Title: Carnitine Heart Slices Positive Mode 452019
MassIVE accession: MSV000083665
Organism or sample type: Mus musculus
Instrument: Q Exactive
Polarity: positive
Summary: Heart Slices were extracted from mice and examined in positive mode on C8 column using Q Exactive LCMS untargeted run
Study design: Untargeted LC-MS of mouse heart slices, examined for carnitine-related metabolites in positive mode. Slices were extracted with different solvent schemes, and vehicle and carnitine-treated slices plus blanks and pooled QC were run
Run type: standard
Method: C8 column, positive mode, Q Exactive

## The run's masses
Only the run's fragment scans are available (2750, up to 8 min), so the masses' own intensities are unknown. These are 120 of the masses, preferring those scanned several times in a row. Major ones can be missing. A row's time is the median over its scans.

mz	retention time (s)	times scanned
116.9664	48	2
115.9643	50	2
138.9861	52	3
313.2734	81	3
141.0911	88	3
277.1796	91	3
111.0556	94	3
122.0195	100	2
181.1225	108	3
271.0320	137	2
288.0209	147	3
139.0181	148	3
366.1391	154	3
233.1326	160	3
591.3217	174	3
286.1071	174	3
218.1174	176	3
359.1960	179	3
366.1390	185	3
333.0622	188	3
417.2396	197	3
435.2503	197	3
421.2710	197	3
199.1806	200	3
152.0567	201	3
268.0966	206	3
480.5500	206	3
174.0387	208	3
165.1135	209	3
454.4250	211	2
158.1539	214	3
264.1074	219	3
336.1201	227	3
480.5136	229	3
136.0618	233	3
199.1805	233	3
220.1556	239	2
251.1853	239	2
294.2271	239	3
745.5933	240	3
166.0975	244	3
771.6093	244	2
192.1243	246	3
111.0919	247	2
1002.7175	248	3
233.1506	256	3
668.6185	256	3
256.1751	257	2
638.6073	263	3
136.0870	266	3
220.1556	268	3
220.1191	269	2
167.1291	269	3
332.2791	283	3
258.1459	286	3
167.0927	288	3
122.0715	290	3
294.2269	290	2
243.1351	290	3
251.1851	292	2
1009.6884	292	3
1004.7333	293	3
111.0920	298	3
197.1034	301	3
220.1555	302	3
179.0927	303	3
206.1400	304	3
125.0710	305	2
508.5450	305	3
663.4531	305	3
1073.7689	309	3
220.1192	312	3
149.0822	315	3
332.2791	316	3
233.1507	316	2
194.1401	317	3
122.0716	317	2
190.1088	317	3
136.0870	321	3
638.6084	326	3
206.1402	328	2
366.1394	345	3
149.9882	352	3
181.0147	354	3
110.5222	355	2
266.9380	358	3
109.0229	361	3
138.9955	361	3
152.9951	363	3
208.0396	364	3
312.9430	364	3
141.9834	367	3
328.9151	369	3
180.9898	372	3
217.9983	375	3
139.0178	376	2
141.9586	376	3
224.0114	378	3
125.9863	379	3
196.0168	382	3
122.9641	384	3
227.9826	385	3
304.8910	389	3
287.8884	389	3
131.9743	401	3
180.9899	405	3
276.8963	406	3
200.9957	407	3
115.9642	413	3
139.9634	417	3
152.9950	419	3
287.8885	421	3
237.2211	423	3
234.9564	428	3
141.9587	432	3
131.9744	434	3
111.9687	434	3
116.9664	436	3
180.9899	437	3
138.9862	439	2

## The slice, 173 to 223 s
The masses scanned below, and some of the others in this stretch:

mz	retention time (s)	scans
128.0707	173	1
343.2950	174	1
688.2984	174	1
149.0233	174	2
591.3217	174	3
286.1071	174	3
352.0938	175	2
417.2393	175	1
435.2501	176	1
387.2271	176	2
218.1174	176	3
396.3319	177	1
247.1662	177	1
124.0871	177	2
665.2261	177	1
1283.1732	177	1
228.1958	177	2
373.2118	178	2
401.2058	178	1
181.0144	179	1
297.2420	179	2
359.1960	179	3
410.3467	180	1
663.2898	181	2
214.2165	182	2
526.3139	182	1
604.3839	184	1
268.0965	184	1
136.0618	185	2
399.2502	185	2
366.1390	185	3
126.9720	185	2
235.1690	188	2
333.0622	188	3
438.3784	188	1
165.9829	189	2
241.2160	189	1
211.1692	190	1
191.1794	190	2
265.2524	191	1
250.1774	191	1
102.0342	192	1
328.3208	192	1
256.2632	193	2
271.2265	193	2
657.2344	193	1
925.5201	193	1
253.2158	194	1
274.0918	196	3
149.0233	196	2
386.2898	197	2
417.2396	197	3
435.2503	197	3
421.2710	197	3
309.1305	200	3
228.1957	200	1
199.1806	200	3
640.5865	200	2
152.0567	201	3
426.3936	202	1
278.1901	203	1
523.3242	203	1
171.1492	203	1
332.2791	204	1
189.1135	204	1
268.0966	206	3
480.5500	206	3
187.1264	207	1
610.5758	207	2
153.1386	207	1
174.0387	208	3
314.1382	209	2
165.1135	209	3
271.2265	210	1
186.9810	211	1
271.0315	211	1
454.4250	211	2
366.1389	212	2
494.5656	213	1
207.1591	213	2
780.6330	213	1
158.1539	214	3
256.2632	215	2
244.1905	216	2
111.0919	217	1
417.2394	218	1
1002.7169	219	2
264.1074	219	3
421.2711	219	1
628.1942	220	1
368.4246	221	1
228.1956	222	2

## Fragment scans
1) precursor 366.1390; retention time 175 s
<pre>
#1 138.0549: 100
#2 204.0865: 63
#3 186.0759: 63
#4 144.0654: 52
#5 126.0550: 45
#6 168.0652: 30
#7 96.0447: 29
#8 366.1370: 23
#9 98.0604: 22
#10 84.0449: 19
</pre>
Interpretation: The ion is C14H24NO10+. Estimated probability 1.00. Class: Organooxygen compounds.
Peaks:
- 366.1370: C14H24NO10+ (precursor)
- 204.0865: C8H14NO5+
- 186.0759: C8H12NO4+
- 168.0652: C8H10NO3+
- 144.0654: C6H10NO3+
- 138.0549: C7H8NO2+
- 126.0550: C6H8NO2+
- 98.0604: C5H8NO+
- 96.0447: C5H6NO+
- 84.0449: C4H6NO+

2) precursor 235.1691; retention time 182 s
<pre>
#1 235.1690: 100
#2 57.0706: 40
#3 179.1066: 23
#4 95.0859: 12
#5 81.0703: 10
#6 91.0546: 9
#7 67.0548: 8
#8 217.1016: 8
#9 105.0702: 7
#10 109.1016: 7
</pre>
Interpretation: Likely formula C15H22O2 ([M+H]+, ion C15H23O2+). Estimated probability 0.95.
Candidates for C15H22O2 [M+H]+, with the chance of each:
- 3,5-Ditert-butyl-4-hydroxybenzaldehyde, CC(C)(C)c1cc(C=O)cc(C(C)(C)C)c1O 11%
- 3,5-Di-tert-butylsalicylaldehyde, CC(C)(C)c1cc(C=O)c(O)c(C(C)(C)C)c1 11%
- 3,5-Di-tert-butylbenzoic acid, CC(C)(C)c1cc(C(=O)O)cc(C(C)(C)C)c1 4%
- something else 74%
Peaks:
- 235.1690: C15H23O2+ (precursor)
- 179.1066: C11H15O2+
- 109.1016: C8H13+
- 105.0702: C8H9+
- 95.0859: C7H11+
- 91.0546: C7H7+
- 81.0703: C6H9+
- 67.0548: C5H7+
- 57.0706: C4H9+

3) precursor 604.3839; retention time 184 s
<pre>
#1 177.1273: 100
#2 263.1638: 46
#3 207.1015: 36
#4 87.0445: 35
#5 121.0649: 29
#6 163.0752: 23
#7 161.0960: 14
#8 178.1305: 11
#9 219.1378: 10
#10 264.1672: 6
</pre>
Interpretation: Cc1cc(CCC(=O)OCCOCCOCCOC(=O)CCc2cc(C)c(O)c(C(C)(C)C)c2)cc(C(C)(C)C)c1O or a close isomer (C34H50O8, [M+NH4]+). Estimated probability 0.93. Class: Benzene and substituted derivatives.
Candidates for C34H50O8 [M+NH4]+, with the chance of each:
- Cc1cc(CCC(=O)OCCOCCOCCOC(=O)CCc2cc(C)c(O)c(C(C)(C)C)c2)cc(C(C)(C)C)c1O 42%
- something else 58%
Peaks:
- 263.1638: C16H23O3+
- 219.1378: C14H19O2+
- 207.1015: C12H15O3+
- 177.1273: C12H17O+
- 163.0752: C10H11O2+
- 161.0960: C11H13O+
- 121.0649: C8H9O+
- 87.0445: C4H7O2+

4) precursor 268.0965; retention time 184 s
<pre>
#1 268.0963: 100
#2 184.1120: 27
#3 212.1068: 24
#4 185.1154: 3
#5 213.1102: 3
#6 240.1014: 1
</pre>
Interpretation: The ion is C16H14NO3+. Estimated probability 0.99. Class: Coumarins and derivatives. May be an in-source fragment.
Peaks:
- 268.0963: C16H14NO3+ (precursor)
- 240.1014: C15H14NO2+
- 212.1068: C14H14NO+
- 184.1120: C13H14N+

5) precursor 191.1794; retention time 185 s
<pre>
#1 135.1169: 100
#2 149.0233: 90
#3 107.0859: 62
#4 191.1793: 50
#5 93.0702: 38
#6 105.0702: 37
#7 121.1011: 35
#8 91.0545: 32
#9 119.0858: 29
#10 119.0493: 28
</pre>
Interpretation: The ion is C14H23+. Estimated probability 1.00.
Peaks:
- 191.1793: C14H23+ (precursor)
- 135.1169: C10H15+
- 121.1011: C9H13+
- 119.0858: C9H11+
- 107.0859: C8H11+
- 105.0702: C8H9+
- 93.0702: C7H9+
- 91.0545: C7H7+

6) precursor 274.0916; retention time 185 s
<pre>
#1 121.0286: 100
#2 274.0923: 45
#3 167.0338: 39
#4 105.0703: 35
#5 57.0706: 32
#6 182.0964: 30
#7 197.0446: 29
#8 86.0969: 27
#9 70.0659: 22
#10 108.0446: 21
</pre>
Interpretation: The ion is C11H16NO7+. Estimated probability 0.99.
Peaks:
- 274.0923: C11H16NO7+ (precursor)
- 197.0446: C9H9O5+
- 167.0338: C8H7O4+
- 121.0286: C7H5O2+
- 108.0446: C6H6NO+
- 105.0703: C8H9+
- 86.0969: C5H12N+
- 70.0659: C4H8N+
- 57.0706: C4H9+

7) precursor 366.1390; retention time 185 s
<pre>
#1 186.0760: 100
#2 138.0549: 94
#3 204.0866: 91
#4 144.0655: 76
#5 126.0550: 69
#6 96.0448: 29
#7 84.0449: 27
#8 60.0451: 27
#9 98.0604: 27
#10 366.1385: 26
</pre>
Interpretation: The ion is C14H24NO10+. Estimated probability 1.00. Class: Organooxygen compounds.
Peaks:
- 366.1385: C14H24NO10+ (precursor)
- 204.0866: C8H14NO5+
- 186.0760: C8H12NO4+
- 144.0655: C6H10NO3+
- 138.0549: C7H8NO2+
- 126.0550: C6H8NO2+
- 98.0604: C5H8NO+
- 96.0448: C5H6NO+
- 84.0449: C4H6NO+
- 60.0451: C2H6NO+

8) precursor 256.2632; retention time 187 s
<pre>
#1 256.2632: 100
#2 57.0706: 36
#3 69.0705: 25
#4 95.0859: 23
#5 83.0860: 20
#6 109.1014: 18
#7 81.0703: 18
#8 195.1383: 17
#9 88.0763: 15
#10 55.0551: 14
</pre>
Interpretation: The ion is C16H34NO+. Estimated probability 0.99.
Peaks:
- 256.2632: C16H34NO+ (precursor)
- 109.1014: C8H13+
- 95.0859: C7H11+
- 83.0860: C6H11+
- 81.0703: C6H9+
- 69.0705: C5H9+
- 57.0706: C4H9+
- 55.0551: C4H7+

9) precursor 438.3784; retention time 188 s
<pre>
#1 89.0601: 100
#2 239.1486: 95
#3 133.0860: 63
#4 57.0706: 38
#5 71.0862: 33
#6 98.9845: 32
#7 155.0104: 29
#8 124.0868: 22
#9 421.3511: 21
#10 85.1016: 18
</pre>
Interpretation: Likely formula C23H48O6 ([M+NH4]+, ion C23H52NO6+). Estimated probability 0.92. Class: Organooxygen compounds.
Peaks:
- 239.1486: C10H23O6+
- 85.1016: C6H13+
- 71.0862: C5H11+
- 57.0706: C4H9+

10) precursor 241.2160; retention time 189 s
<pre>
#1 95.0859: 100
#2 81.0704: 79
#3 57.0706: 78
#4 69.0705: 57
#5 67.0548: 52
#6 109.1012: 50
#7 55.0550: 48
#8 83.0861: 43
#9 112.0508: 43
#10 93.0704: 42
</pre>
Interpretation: The ion is C15H29O2+. Estimated probability 0.99.
Peaks:
- 109.1012: C8H13+
- 95.0859: C7H11+
- 93.0704: C7H9+
- 83.0861: C6H11+
- 81.0704: C6H9+
- 69.0705: C5H9+
- 67.0548: C5H7+
- 57.0706: C4H9+
- 55.0550: C4H7+

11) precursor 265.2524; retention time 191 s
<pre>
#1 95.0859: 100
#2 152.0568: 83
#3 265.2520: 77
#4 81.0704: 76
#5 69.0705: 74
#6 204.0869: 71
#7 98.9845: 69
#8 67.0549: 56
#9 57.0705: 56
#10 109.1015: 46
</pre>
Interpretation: The ion is C18H33O+. Estimated probability 1.00.
Peaks:
- 265.2520: C18H33O+ (precursor)
- 109.1015: C8H13+
- 95.0859: C7H11+
- 81.0704: C6H9+
- 69.0705: C5H9+
- 67.0549: C5H7+
- 57.0705: C4H9+

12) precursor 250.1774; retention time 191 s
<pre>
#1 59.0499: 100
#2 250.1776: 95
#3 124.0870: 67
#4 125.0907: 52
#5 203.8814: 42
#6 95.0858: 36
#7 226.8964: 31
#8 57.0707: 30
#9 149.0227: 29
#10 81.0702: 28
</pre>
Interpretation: The ion is C13H25NNaO2+. Another ion of the same compound would help confirm this. Estimated probability 0.95.
Peaks:
- 250.1776: C13H25NNaO2+ (precursor)
- 95.0858: C7H11+
- 81.0702: C6H9+
- 59.0499: C3H7O+
- 57.0707: C4H9+

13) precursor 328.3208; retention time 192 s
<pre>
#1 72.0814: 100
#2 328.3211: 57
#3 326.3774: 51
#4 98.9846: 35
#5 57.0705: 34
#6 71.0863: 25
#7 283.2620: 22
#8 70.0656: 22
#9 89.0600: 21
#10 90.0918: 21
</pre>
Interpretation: The ion is C20H42NO2+. Estimated probability 0.98. Class: Fatty Acyls.
Peaks:
- 328.3211: C20H42NO2+ (precursor)
- 90.0918: C4H12NO+
- 72.0814: C4H10N+
- 71.0863: C5H11+
- 70.0656: C4H8N+
- 57.0705: C4H9+

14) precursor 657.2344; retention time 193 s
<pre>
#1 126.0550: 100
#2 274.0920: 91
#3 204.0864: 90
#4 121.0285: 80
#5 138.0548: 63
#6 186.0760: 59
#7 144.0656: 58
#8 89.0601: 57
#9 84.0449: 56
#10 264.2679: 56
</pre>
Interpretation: Likely formula C25H42N2O19 ([M+H-H2O]+, ion C25H41N2O18+). Estimated probability 0.96. Class: Organooxygen compounds.
Candidates for C25H42N2O19 [M+H-H2O]+, with the chance of each:
- Adgggg, CC(=O)NC1C(O)CC(OC2C(O)C(CO)OC(OC3C(O)C(CO)OC(O)C3NC(C)=O)C2O)(C(=O)O)OC1C(O)C(O)CO 22%
- 3-Sialyl-N-acetyllactosamine, CC(=O)NC1OC(CO)C(OC2OC(CO)C(O)C(OC3(C(=O)O)CC(O)C(NC(C)=O)C(C(O)C(O)CO)O3)C2O)C(O)C1O 4%
- CC(=O)NC1C(O)OC(COC2(C(=O)O)CC(O)C(NC(C)=O)C(C(O)C(O)CO)O2)C(OC2OC(CO)C(O)C(O)C2O)C1O 4%
- CC(=O)NC1C(O)CC(OC2C(O)C(CO)OC(OC3C(O)C(O)OC(CO)C3O)C2NC(C)=O)(C(=O)O)OC1C(O)C(O)CO 3%
- something else 67%
Peaks:
- 274.0920: C11H16NO7+
- 264.2679: C18H34N+
- 204.0864: C8H14NO5+
- 186.0760: C8H12NO4+
- 144.0656: C6H10NO3+
- 138.0548: C7H8NO2+
- 126.0550: C6H8NO2+
- 121.0285: C7H5O2+
- 89.0601: C4H9O2+
- 84.0449: C4H6NO+

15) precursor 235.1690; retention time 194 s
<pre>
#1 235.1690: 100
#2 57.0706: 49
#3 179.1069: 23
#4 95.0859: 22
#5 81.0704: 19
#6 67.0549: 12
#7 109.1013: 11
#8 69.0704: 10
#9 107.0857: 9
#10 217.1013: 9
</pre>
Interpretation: Likely formula C15H22O2 ([M+H]+, ion C15H23O2+). Estimated probability 0.93.
Candidates for C15H22O2 [M+H]+, with the chance of each:
- 3,5-Ditert-butyl-4-hydroxybenzaldehyde, CC(C)(C)c1cc(C=O)cc(C(C)(C)C)c1O 11%
- 3,5-Di-tert-butylsalicylaldehyde, CC(C)(C)c1cc(C=O)c(O)c(C(C)(C)C)c1 11%
- 3,5-Di-tert-butylbenzoic acid, CC(C)(C)c1cc(C(=O)O)cc(C(C)(C)C)c1 4%
- something else 74%
Peaks:
- 235.1690: C15H23O2+ (precursor)
- 179.1069: C11H15O2+
- 109.1013: C8H13+
- 107.0857: C8H11+
- 95.0859: C7H11+
- 81.0704: C6H9+
- 69.0704: C5H9+
- 67.0549: C5H7+
- 57.0706: C4H9+

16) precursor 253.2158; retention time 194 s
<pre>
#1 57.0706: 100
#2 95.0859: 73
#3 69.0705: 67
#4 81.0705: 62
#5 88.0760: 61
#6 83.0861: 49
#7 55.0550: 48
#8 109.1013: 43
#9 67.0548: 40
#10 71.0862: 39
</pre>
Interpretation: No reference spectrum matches. No formula scored well. Fragments with one fitting formula: 109.1013 C8H13+, 95.0859 C7H11+, 83.0861 C6H11+.

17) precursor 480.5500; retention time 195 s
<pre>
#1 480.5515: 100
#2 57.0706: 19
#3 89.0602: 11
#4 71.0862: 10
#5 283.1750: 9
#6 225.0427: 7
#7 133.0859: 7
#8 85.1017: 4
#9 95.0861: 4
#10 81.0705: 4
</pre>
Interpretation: Best ion formula, uncertain: C33H70N+.

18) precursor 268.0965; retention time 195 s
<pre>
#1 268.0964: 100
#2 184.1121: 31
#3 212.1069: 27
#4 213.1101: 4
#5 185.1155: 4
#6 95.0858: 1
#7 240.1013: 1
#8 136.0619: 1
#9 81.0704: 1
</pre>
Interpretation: The ion is C16H14NO3+. Estimated probability 0.99. Class: Coumarins and derivatives. May be an in-source fragment.
Peaks:
- 268.0964: C16H14NO3+ (precursor)
- 212.1069: C14H14NO+
- 184.1121: C13H14N+

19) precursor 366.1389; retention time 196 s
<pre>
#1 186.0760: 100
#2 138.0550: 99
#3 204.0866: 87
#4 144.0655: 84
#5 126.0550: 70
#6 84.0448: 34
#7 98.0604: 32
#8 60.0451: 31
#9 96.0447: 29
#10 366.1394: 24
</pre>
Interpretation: The ion is C14H24NO10+. Estimated probability 1.00. Class: Organooxygen compounds.
Peaks:
- 366.1394: C14H24NO10+ (precursor)
- 204.0866: C8H14NO5+
- 186.0760: C8H12NO4+
- 144.0655: C6H10NO3+
- 138.0550: C7H8NO2+
- 126.0550: C6H8NO2+
- 98.0604: C5H8NO+
- 96.0447: C5H6NO+
- 84.0448: C4H6NO+
- 60.0451: C2H6NO+

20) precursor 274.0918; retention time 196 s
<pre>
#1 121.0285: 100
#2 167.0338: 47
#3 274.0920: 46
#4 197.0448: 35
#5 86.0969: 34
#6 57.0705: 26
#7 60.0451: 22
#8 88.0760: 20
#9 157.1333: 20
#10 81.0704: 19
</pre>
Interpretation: The ion is C11H16NO7+. Estimated probability 0.99.
Peaks:
- 274.0920: C11H16NO7+ (precursor)
- 197.0448: C9H9O5+
- 167.0338: C8H7O4+
- 121.0285: C7H5O2+
- 88.0760: C4H10NO+
- 86.0969: C5H12N+
- 81.0704: C6H9+
- 60.0451: C2H6NO+
- 57.0705: C4H9+

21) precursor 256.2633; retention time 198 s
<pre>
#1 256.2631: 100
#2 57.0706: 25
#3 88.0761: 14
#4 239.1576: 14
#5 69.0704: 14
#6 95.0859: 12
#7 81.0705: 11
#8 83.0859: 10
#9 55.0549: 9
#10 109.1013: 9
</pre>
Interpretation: The ion is C16H34NO+. Estimated probability 1.00.
Peaks:
- 256.2631: C16H34NO+ (precursor)
- 109.1013: C8H13+
- 95.0859: C7H11+
- 88.0761: C4H10NO+
- 83.0859: C6H11+
- 81.0705: C6H9+
- 69.0704: C5H9+
- 57.0706: C4H9+
- 55.0549: C4H7+

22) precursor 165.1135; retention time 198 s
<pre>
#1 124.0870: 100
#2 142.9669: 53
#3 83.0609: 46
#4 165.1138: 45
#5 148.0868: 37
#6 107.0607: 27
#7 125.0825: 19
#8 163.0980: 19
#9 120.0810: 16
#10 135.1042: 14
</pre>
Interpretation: The ion is C8H13N4+. Estimated probability 1.00.
Peaks:
- 165.1138: C8H13N4+ (precursor)
- 148.0868: C8H10N3+
- 125.0825: C5H9N4+
- 124.0870: C6H10N3+
- 107.0607: C6H7N2+
- 83.0609: C4H7N2+

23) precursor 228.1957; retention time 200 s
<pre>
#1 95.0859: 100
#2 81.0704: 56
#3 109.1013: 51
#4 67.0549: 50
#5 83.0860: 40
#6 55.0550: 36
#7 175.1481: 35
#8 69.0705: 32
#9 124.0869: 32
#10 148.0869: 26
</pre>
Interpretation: The ion is C13H26NO2+. Estimated probability 1.00.
Peaks:
- 175.1481: C13H19+
- 109.1013: C8H13+
- 95.0859: C7H11+
- 83.0860: C6H11+
- 81.0704: C6H9+
- 69.0705: C5H9+
- 67.0549: C5H7+
- 55.0550: C4H7+

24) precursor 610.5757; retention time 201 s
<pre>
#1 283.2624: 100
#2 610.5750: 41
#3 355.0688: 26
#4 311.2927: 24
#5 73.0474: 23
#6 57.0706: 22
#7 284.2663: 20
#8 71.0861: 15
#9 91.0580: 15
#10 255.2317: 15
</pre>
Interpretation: Likely formula C38H72O4 ([M+NH4]+, ion C38H76NO4+). Estimated probability 0.75.
Peaks:
- 610.5750: C38H76NO4+ (precursor)
- 283.2624: C18H35O2+
- 255.2317: C16H31O2+
- 71.0861: C5H11+
- 57.0706: C4H9+

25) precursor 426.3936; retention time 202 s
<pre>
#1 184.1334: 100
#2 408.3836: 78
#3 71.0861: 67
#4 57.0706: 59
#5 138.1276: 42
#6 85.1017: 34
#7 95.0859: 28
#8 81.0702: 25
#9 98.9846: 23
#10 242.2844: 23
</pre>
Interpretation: Likely formula C26H51NO3 ([M+H]+, ion C26H52NO3+). Estimated probability 0.98.
Candidates for C26H51NO3 [M+H]+, with the chance of each:
- CCCCCCCCCCCCCCCCNC(=O)CCCCCCCCC(=O)O (in silico) 15%
- something else 85%
Peaks:
- 408.3836: C26H50NO2+
- 242.2844: C16H36N+
- 184.1334: C10H18NO2+
- 138.1276: C9H16N+
- 95.0859: C7H11+
- 85.1017: C6H13+
- 81.0702: C6H9+
- 71.0861: C5H11+
- 57.0706: C4H9+

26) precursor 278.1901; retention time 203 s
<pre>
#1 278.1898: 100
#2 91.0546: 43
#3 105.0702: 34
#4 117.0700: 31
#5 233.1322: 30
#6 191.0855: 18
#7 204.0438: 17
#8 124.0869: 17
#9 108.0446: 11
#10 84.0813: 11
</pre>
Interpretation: The ion is C20H24N+. Estimated probability 1.00. Class: Dibenzocycloheptenes.
Peaks:
- 278.1898: C20H24N+ (precursor)
- 233.1322: C18H17+
- 191.0855: C15H11+
- 117.0700: C9H9+
- 105.0702: C8H9+
- 91.0546: C7H7+
- 84.0813: C5H10N+

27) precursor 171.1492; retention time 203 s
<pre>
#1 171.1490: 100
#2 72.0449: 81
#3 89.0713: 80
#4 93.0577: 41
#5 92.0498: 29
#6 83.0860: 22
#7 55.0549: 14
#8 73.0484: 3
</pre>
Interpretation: Likely formula C9H18N2O ([M+H]+, ion C9H19N2O+). Estimated probability 0.90.
Candidates for C9H18N2O [M+H]+, with the chance of each:
- 3-Cyclohexyl-1,1-dimethylurea, CN(C)C(=O)NC1CCCCC1 36%
- something else 64%
Peaks:
- 171.1490: C9H19N2O+ (precursor)
- 93.0577: C6H7N+•
- 92.0498: C6H6N+
- 89.0713: C3H9N2O+
- 83.0860: C6H11+
- 72.0449: C3H6NO+
- 55.0549: C4H7+

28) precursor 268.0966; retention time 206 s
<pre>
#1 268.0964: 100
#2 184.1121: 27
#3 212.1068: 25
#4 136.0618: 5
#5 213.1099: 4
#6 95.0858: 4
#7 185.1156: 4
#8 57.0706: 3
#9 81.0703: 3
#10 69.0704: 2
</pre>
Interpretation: The ion is C16H14NO3+. Estimated probability 0.99. Class: Coumarins and derivatives. May be an in-source fragment.
Peaks:
- 268.0964: C16H14NO3+ (precursor)
- 212.1068: C14H14NO+
- 184.1121: C13H14N+
- 81.0703: C6H9+

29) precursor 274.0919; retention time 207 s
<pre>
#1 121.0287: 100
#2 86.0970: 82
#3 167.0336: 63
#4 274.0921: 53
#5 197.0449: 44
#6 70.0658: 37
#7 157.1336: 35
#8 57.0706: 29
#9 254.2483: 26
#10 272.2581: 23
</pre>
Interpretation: The ion is C11H16NO7+. Estimated probability 0.99.
Peaks:
- 274.0921: C11H16NO7+ (precursor)
- 197.0449: C9H9O5+
- 167.0336: C8H7O4+
- 121.0287: C7H5O2+
- 86.0970: C5H12N+
- 70.0658: C4H8N+
- 57.0706: C4H9+

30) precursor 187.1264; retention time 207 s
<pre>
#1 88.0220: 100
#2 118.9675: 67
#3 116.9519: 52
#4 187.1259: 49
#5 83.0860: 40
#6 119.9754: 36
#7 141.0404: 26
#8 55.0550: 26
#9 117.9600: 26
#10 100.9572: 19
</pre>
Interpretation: Tentatively 3-cyclohexyl-1,1-dimethylthiourea, CN(C)C(=S)NC1CCCCC1 (C9H18N2S, [M+H]+). Some main peaks are unassigned, so the spectrum may be mixed.

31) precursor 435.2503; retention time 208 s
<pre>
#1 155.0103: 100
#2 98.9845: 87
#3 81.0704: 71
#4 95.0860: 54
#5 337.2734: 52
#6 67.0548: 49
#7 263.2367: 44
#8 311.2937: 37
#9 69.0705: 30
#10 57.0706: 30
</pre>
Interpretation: Likely formula C21H39O7P ([M+H]+, ion C21H40O7P+). Estimated probability 0.92. Class: Glycerophospholipids.
Peaks:
- 337.2734: C21H37O3+
- 311.2937: C20H39O2+
- 263.2367: C18H31O+
- 155.0103: C3H8O5P+
- 98.9845: H4O4P+
- 95.0860: C7H11+
- 81.0704: C6H9+
- 69.0705: C5H9+
- 67.0548: C5H7+
- 57.0706: C4H9+

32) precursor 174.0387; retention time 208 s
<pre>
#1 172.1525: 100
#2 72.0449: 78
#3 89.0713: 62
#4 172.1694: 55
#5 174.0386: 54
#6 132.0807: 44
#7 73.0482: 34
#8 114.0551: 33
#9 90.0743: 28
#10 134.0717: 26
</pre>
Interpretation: Best ion formula, uncertain: C5H5N5NaO+. Another ion of the same compound would help confirm this. Some main peaks are unassigned, so the spectrum may be mixed.

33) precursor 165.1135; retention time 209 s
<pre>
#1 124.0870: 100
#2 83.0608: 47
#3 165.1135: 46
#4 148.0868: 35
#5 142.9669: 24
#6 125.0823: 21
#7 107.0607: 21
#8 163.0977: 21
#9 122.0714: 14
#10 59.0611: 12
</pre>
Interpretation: The ion is C8H13N4+. Estimated probability 1.00.
Peaks:
- 165.1135: C8H13N4+ (precursor)
- 148.0868: C8H10N3+
- 125.0823: C5H9N4+
- 124.0870: C6H10N3+
- 122.0714: C6H8N3+
- 107.0607: C6H7N2+
- 83.0608: C4H7N2+
- 59.0611: C2H7N2+

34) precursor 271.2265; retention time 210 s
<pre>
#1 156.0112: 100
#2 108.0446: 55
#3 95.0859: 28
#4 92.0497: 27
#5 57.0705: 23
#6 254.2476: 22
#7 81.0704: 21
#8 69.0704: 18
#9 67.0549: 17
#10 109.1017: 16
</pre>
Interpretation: The ion is C16H31O3+. This scan alone may not settle the call.

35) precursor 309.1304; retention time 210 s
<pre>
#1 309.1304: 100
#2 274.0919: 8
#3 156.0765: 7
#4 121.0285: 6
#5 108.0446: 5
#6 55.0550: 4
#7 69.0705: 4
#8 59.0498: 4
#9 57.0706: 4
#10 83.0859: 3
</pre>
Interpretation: Likely formula C14H22O6 ([M+Na]+, ion C14H22NaO6+). Another ion of the same compound would help confirm this. Estimated probability 0.74.
Peaks:
- 309.1304: C14H22NaO6+ (precursor)
- 121.0285: C7H5O2+
- 83.0859: C6H11+
- 69.0705: C5H9+
- 59.0498: C3H7O+
- 57.0706: C4H9+
- 55.0550: C4H7+

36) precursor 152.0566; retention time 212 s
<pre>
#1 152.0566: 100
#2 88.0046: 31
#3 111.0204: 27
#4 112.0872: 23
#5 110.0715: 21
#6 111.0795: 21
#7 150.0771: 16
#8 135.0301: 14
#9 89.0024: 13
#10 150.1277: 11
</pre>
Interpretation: Best ion formula, uncertain: C5H6N5O+.

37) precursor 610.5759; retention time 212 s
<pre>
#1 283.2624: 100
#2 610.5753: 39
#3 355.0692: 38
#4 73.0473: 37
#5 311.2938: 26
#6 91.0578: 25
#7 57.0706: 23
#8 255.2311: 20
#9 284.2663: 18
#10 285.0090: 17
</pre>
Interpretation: Likely formula C38H72O4 ([M+NH4]+, ion C38H76NO4+). Estimated probability 0.75.
Peaks:
- 610.5753: C38H76NO4+ (precursor)
- 311.2938: C20H39O2+
- 283.2624: C18H35O2+
- 255.2311: C16H31O2+
- 57.0706: C4H9+

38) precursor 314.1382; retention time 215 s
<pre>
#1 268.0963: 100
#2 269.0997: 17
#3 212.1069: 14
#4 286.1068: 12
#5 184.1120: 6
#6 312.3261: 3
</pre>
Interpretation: [M+H]+ of C18H19NO4, probably Coumarin 314, CCOC(=O)c1cc2cc3c4c(c2oc1=O)CCCN4CCC3. Estimated probability 0.89. Class: Coumarins and derivatives.
Candidates for C18H19NO4 [M+H]+, with the chance of each:
- Coumarin 314, CCOC(=O)c1cc2cc3c4c(c2oc1=O)CCCN4CCC3 89%
- something else 11%
Peaks:
- 286.1068: C16H16NO4+
- 268.0963: C16H14NO3+
- 212.1069: C14H14NO+
- 184.1120: C13H14N+

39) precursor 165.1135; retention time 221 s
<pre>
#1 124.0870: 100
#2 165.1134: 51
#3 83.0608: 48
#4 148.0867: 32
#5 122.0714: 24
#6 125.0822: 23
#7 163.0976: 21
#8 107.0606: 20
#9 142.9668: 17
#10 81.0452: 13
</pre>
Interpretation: The ion is C8H13N4+. Estimated probability 1.00.
Peaks:
- 165.1134: C8H13N4+ (precursor)
- 148.0867: C8H10N3+
- 125.0822: C5H9N4+
- 124.0870: C6H10N3+
- 122.0714: C6H8N3+
- 107.0606: C6H7N2+
- 83.0608: C4H7N2+
- 81.0452: C4H5N2+

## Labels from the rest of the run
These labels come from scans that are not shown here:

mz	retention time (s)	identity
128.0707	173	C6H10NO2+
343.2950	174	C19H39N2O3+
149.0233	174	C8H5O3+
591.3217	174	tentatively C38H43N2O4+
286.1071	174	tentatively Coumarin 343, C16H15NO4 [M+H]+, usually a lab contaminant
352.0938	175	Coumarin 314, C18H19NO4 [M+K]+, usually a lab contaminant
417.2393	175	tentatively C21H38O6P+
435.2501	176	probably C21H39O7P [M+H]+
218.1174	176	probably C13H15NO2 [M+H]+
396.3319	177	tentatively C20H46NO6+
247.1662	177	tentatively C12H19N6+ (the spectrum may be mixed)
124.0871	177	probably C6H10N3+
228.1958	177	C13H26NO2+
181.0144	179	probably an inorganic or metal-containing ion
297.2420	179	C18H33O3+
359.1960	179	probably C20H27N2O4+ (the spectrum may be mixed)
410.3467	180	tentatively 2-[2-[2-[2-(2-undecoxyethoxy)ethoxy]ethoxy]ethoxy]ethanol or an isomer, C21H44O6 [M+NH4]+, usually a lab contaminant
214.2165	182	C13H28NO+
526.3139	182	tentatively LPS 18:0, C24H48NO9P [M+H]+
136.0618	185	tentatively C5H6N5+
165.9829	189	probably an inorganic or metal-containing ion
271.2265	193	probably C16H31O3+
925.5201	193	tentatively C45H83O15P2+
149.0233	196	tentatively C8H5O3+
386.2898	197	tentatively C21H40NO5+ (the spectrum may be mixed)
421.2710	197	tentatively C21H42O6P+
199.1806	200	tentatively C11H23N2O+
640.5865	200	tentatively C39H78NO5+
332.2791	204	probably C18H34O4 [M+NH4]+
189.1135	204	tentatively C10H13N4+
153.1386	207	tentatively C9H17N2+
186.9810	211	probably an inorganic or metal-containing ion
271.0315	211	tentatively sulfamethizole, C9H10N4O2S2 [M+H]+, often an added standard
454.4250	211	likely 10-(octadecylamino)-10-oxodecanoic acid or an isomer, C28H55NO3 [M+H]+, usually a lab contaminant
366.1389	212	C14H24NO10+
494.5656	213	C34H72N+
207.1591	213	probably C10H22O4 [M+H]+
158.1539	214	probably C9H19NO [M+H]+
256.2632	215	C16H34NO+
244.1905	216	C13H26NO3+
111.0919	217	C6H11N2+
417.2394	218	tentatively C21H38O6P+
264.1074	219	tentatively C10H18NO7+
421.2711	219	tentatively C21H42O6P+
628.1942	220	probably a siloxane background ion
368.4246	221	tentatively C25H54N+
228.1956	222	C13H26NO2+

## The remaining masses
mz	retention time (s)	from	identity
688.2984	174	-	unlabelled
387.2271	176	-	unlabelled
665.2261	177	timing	probably [2M+K]+ of the molecule that gives 352.0938 (Coumarin 314), usually a lab contaminant
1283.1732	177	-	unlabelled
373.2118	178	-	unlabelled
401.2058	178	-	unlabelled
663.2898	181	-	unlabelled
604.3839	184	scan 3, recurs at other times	Cc1cc(CCC(=O)OCCOCCOCCOC(=O)CCc2cc(C)c(O)c(C(C)(C)C)c2)cc(C(C)(C)C)c1O or an isomer, C34H50O8 [M+NH4]+, usually a lab contaminant (perhaps background, or a peak's tail)
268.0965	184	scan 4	C16H14NO3+
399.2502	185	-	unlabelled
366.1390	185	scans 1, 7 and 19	C14H24NO10+
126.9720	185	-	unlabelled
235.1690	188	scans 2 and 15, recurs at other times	probably C15H22O2 [M+H]+ (perhaps background, or a peak's tail)
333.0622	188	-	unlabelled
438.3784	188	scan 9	probably C23H48O6 [M+NH4]+
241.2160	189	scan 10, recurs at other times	C15H29O2+ (perhaps background, or a peak's tail)
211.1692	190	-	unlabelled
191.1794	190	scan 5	C14H23+
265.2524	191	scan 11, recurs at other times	C18H33O+ (perhaps background, or a peak's tail)
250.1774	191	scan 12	probably C13H25NNaO2+
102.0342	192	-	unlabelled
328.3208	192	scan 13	C20H42NO2+
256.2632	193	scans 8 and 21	C16H34NO+
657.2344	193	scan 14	probably C25H42N2O19 [M+H-H2O]+
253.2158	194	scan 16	unlabelled
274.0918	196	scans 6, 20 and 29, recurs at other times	C11H16NO7+ (perhaps background, or a peak's tail)
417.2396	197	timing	probably [M+H-H2O]+ of the molecule that gives 435.2503 (C21H39O7P)
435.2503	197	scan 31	probably C21H39O7P [M+H]+
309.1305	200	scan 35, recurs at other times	probably C14H22O6 [M+Na]+ (perhaps background, or a peak's tail)
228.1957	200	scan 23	C13H26NO2+
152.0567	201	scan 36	tentatively C5H6N5O+
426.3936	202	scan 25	probably C26H51NO3 [M+H]+
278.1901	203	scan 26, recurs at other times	C20H24N+ (perhaps background, or a peak's tail)
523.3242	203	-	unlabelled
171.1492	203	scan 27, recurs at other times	probably C9H18N2O [M+H]+ (perhaps background, or a peak's tail)
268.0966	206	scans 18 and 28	C16H14NO3+
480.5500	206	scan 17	tentatively C33H70N+
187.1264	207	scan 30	tentatively 3-cyclohexyl-1,1-dimethylthiourea, C9H18N2S [M+H]+ (the spectrum may be mixed)
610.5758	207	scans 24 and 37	probably C38H72O4 [M+NH4]+
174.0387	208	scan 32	tentatively C5H5N5NaO+ (the spectrum may be mixed)
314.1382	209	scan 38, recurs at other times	likely Coumarin 314, C18H19NO4 [M+H]+, usually a lab contaminant (perhaps background, or a peak's tail)
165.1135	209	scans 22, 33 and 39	C8H13N4+
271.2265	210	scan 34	probably C16H31O3+
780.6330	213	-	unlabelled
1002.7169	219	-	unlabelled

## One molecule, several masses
- At 175 s, 2 masses probably come from one molecule, Coumarin 314 (C18H19NO4), usually a lab contaminant: 352.0938 [M+K]+ and 665.2261 [2M+K]+.
- At 197 s, 2 masses probably come from one molecule, C21H39O7P: 435.2503 [M+H]+ and 417.2396 [M+H-H2O]+.